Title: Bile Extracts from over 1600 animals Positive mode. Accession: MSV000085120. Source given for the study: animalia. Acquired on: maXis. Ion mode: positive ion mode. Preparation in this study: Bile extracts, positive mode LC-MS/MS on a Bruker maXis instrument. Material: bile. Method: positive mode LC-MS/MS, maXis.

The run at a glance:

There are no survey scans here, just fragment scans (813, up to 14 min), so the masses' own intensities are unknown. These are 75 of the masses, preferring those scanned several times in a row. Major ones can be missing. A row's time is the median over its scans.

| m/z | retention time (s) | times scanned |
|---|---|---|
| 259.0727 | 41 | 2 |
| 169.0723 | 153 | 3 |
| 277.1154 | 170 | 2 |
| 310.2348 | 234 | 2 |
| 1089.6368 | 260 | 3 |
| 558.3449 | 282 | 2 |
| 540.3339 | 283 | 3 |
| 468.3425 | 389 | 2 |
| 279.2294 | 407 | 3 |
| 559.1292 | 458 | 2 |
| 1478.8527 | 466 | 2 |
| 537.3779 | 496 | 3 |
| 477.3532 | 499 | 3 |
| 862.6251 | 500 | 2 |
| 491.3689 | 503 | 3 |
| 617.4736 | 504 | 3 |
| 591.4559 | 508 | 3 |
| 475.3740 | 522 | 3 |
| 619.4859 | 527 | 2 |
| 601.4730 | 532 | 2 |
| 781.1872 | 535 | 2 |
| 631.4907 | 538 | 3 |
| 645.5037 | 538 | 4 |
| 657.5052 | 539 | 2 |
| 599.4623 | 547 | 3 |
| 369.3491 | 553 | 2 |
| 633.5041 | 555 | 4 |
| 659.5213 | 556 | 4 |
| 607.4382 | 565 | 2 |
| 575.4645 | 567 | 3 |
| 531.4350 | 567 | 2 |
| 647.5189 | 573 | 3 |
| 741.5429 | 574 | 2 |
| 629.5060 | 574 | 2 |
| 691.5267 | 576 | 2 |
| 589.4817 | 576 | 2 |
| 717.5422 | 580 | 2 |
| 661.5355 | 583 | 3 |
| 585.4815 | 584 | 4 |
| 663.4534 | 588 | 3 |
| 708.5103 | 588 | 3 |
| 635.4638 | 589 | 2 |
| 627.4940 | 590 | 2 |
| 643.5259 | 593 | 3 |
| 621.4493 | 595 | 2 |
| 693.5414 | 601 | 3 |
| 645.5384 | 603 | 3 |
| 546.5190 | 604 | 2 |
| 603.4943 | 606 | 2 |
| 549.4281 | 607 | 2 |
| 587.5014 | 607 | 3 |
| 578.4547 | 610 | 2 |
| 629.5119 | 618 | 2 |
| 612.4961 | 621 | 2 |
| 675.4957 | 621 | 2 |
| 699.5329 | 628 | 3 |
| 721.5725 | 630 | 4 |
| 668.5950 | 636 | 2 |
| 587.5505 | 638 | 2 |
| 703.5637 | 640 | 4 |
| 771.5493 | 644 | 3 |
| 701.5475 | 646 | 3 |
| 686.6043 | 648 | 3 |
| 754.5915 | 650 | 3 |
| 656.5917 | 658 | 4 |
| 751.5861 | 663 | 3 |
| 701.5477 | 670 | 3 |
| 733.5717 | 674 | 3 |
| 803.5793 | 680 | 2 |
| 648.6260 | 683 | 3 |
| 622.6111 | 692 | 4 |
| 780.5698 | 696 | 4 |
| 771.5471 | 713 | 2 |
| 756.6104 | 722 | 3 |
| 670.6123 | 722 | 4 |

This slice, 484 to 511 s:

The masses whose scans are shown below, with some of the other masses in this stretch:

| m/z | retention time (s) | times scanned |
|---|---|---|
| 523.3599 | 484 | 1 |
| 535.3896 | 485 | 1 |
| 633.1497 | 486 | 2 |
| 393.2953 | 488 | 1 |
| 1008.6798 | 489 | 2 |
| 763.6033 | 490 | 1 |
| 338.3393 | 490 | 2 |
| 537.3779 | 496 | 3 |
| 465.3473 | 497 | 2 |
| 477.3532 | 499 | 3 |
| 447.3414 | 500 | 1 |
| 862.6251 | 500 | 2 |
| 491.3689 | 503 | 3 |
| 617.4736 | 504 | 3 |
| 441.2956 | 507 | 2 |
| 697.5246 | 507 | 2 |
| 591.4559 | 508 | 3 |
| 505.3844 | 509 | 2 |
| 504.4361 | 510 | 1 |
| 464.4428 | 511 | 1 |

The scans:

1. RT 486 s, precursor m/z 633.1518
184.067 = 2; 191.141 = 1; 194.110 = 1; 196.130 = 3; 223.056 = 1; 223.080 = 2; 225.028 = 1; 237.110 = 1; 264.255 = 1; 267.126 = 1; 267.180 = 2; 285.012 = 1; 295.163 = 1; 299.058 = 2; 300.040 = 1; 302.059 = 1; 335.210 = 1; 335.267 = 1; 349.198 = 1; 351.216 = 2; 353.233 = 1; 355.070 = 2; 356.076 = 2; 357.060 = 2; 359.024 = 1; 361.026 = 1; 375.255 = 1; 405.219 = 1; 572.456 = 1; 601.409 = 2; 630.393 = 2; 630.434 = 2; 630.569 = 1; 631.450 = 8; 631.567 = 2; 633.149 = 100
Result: Reads as siloxane background ion. A better scan would help confirm this. Estimated probability 0.93.

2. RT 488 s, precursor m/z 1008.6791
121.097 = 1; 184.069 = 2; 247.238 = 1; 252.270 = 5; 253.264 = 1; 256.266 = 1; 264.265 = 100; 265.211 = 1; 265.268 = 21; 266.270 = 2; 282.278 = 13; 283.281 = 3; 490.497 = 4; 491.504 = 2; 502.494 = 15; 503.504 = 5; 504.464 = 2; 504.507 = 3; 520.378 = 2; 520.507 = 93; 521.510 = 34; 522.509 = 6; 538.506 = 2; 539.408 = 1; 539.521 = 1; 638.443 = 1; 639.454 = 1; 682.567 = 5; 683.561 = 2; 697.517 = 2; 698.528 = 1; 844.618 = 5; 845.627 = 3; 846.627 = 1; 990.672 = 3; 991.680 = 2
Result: Assigned ions: 844.618 C50H86NO9+, 502.494 C34H64NO+, 282.278 C18H36NO+, 264.265 C18H34N+. Tentatively CCCCCCCCCCCCCC=CC(O)C(COC1OC(CO)C(OC2OC(CO)C(O)C(O)C2O)C(OC2OC(C)C(O)C(O)C2O)C1O)NC(=O)CCCCCCCCCCCCCCC or a related isomer (C52H97NO17, [M+H]+). Some main peaks are unassigned, so the spectrum may be mixed.

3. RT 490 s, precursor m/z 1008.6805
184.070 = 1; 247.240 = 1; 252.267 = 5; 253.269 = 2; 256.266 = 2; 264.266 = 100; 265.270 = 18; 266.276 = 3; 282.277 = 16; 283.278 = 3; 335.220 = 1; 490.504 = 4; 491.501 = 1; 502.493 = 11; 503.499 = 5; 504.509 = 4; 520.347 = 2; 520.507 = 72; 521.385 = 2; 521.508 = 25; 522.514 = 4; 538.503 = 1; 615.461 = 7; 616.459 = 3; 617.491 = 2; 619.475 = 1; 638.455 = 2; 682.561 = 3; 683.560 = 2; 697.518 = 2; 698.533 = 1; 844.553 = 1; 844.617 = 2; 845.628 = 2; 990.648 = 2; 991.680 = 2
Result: Fragments: 502.493 C34H64NO+, 282.277 C18H36NO+, 264.266 C18H34N+. Tentatively CCCCCCCCCCCCCC=CC(O)C(COC1OC(CO)C(OC2OC(CO)C(O)C(O)C2O)C(OC2OC(C)C(O)C(O)C2O)C1O)NC(=O)CCCCCCCCCCCCCCC or a related isomer (C52H97NO17, [M+H]+). Estimated probability 0.52. Likely class: Sphingolipids.
Structure candidates for C52H97NO17 [M+H]+, most likely first: 16% CCCCCCCCCCCCCC=CC(O)C(COC1OC(CO)C(OC2OC(CO)C(O)C(O)C2O)C(OC2OC(C)C(O)C(O)C2O)C1O)NC(=O)CCCCCCCCCCCCCCC; 4% CCCCCCCCCCCCCC=CC(O)C(COC1OC(CO)C(OC2OC(CO)C(O)C(OC3OC(C)C(O)C(O)C3O)C2O)C(O)C1O)NC(=O)CCCCCCCCCCCCCCC (in silico); 80% other

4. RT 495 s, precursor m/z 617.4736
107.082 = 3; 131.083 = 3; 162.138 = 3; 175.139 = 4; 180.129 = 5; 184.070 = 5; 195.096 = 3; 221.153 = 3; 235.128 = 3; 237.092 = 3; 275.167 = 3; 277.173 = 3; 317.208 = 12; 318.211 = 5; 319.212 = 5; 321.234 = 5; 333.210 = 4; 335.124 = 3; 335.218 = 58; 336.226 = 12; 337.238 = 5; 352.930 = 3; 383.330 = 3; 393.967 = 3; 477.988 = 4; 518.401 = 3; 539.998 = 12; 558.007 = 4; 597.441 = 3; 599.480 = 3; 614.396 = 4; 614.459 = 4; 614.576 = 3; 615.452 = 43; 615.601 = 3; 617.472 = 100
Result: C36H66NaO6+; most likely C36H66O6 as [M+Na]+. No structure assigned. A better scan would help confirm this. Estimated probability 0.78.

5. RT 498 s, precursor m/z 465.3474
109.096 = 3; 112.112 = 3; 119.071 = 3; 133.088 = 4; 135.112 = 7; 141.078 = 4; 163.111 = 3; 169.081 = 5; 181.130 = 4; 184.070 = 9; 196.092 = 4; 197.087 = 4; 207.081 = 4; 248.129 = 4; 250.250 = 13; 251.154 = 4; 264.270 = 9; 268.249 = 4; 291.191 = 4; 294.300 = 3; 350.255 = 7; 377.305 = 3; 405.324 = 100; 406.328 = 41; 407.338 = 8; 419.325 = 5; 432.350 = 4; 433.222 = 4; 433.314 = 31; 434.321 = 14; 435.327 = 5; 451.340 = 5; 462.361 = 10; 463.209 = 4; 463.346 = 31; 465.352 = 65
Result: Losses from the precursor: CH4O to 433.314, C2H4O2 to 405.324.

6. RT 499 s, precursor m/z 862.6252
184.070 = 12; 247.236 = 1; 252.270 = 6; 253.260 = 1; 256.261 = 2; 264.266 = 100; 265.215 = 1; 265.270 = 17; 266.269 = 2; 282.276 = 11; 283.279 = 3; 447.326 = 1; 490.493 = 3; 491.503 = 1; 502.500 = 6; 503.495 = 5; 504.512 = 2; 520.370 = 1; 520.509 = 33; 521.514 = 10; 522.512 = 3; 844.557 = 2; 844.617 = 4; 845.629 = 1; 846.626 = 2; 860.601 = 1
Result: Marker ions: 264.266 d18:1 sphingoid base. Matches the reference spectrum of Hex2Cer 18:1;O2/16:0: C46H87NO13, ion [M+H]+. (dihexosylceramide)

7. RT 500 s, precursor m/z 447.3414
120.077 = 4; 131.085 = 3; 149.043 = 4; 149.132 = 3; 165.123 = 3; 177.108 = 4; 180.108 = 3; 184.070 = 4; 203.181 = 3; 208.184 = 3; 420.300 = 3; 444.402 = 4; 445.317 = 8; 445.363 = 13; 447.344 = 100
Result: Low-mass fragments fit 149.132 C11H17+, 131.085 C10H11+.

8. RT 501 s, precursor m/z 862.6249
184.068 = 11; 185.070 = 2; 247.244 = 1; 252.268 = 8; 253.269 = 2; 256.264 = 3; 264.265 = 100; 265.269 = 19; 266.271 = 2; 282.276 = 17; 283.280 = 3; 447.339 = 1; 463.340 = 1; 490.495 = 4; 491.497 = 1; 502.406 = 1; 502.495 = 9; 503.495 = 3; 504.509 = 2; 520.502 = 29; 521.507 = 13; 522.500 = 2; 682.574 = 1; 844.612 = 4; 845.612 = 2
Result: Fragment formulas: 502.495 C34H64NO+, 282.276 C18H36NO+, 264.265 C18H34N+. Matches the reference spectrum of Hex2Cer 18:1;O2/16:0: C46H87NO13, ion [M+H]+.

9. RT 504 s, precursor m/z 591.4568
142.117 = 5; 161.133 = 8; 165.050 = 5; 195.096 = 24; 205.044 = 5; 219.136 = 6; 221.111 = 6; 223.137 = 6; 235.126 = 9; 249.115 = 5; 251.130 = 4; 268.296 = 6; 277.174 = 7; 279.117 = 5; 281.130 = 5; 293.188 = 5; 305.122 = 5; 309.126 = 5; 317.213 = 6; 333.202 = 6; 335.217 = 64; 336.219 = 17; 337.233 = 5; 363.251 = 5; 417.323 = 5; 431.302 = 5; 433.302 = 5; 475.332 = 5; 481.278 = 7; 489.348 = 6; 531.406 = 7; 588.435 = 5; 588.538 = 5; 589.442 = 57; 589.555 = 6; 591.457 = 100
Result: Tentative composition C36H63O6+. A better scan would help confirm this.

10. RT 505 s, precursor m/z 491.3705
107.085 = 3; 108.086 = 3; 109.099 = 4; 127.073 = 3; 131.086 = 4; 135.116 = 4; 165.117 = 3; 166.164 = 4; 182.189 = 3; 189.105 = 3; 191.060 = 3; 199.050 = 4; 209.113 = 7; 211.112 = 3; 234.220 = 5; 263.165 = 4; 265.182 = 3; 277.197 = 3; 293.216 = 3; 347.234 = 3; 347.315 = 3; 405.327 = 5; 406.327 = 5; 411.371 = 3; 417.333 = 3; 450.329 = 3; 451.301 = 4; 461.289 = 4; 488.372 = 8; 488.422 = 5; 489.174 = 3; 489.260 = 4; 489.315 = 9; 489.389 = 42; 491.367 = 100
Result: Low-mass fragments fit 135.116 C10H15+, 107.085 C8H11+.

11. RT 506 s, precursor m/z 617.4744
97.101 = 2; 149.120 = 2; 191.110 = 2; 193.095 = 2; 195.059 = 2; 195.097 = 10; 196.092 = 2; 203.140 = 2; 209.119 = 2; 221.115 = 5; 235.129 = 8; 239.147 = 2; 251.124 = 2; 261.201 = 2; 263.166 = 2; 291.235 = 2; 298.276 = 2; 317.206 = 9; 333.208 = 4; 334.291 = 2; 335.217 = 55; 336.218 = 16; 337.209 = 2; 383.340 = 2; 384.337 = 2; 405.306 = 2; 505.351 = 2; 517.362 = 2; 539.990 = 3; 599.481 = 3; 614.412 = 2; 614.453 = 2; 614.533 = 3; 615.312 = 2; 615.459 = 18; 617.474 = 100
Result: C36H66NaO6+; most likely C36H66O6 as [M+Na]+. No structure assigned. Estimated probability 0.83. Likely class: Fatty Acyls. A better scan would help confirm this.

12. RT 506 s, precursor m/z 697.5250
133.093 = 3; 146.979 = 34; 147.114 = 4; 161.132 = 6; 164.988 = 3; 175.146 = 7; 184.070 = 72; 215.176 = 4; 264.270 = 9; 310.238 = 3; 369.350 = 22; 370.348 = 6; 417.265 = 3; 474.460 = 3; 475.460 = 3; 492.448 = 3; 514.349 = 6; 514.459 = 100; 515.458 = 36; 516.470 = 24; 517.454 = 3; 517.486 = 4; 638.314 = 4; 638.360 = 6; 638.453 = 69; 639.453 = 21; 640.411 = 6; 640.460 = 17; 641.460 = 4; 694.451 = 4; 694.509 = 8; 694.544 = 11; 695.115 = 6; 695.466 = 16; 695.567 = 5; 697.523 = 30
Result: Fragment formulas: 369.350 C27H45+, 175.146 C13H19+, 161.132 C12H17+. C37H75N2NaO6P+; most likely C37H75N2O6P as [M+Na]+. No structure assigned. Estimated probability 0.93.

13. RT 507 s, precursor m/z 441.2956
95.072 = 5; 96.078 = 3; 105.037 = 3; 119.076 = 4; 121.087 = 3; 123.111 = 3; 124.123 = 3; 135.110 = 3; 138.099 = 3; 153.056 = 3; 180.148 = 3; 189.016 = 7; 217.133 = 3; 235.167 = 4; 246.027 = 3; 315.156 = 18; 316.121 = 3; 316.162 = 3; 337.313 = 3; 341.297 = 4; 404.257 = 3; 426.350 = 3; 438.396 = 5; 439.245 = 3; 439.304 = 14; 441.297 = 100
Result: The ion is C26H42NaO4+. A better scan would help confirm this.

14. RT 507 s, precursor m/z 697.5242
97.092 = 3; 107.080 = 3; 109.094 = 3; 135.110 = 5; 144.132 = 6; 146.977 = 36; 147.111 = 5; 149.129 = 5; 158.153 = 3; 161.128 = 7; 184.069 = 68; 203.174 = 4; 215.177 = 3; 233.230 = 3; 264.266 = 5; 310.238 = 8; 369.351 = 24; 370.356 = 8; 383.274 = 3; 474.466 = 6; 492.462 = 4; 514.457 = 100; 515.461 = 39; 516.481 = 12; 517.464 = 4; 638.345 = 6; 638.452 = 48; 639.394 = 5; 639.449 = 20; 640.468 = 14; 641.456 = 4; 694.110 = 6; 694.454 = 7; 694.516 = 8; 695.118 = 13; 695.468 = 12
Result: C37H75N2NaO6P+; most likely C37H75N2O6P as [M+Na]+. No structure assigned. Estimated probability 0.92.

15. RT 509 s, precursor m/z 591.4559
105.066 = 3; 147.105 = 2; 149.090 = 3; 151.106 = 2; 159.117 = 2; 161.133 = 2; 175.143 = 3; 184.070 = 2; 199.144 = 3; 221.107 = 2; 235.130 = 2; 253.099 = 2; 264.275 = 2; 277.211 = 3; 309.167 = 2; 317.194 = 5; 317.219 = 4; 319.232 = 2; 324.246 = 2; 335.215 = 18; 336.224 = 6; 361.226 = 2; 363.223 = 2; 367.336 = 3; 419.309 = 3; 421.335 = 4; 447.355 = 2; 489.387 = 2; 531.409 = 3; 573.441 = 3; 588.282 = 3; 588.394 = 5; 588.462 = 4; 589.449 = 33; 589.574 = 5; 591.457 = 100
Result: Tentative composition C36H63O6+. A better scan would help confirm this.

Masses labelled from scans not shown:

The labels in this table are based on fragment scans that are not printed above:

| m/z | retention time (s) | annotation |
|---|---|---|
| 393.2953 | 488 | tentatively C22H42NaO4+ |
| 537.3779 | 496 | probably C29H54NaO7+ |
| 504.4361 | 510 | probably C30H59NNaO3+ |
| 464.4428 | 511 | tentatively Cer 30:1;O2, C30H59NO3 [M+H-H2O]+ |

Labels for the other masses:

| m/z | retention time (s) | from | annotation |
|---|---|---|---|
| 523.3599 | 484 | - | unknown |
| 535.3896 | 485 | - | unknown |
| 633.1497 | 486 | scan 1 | probably a siloxane background ion |
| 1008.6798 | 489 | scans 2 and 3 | tentatively CCCCCCCCCCCCCC=CC(O)C(COC1OC(CO)C(OC2OC(CO)C(O)C(O)C2O)C(OC2OC(C)C(O)C(O)C2O)C1O)NC(=O)CCCCCCCCCCCCCCC or an isomer, C52H97NO17 [M+H]+ (the spectrum may be mixed) |
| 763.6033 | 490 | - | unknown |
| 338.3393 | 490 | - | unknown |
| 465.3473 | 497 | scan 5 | unknown |
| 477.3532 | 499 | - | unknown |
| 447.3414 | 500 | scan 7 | unknown |
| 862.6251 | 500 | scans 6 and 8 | putatively Hex2Cer 18:1;O2/16:0, C46H87NO13 [M+H]+ |
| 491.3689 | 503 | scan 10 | unknown |
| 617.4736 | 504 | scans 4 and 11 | probably C36H66O6 [M+Na]+ |
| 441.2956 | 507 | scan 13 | probably C26H42NaO4+ |
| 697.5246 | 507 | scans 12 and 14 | probably C37H75N2O6P [M+Na]+ |
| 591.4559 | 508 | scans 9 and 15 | tentatively C36H63O6+ |
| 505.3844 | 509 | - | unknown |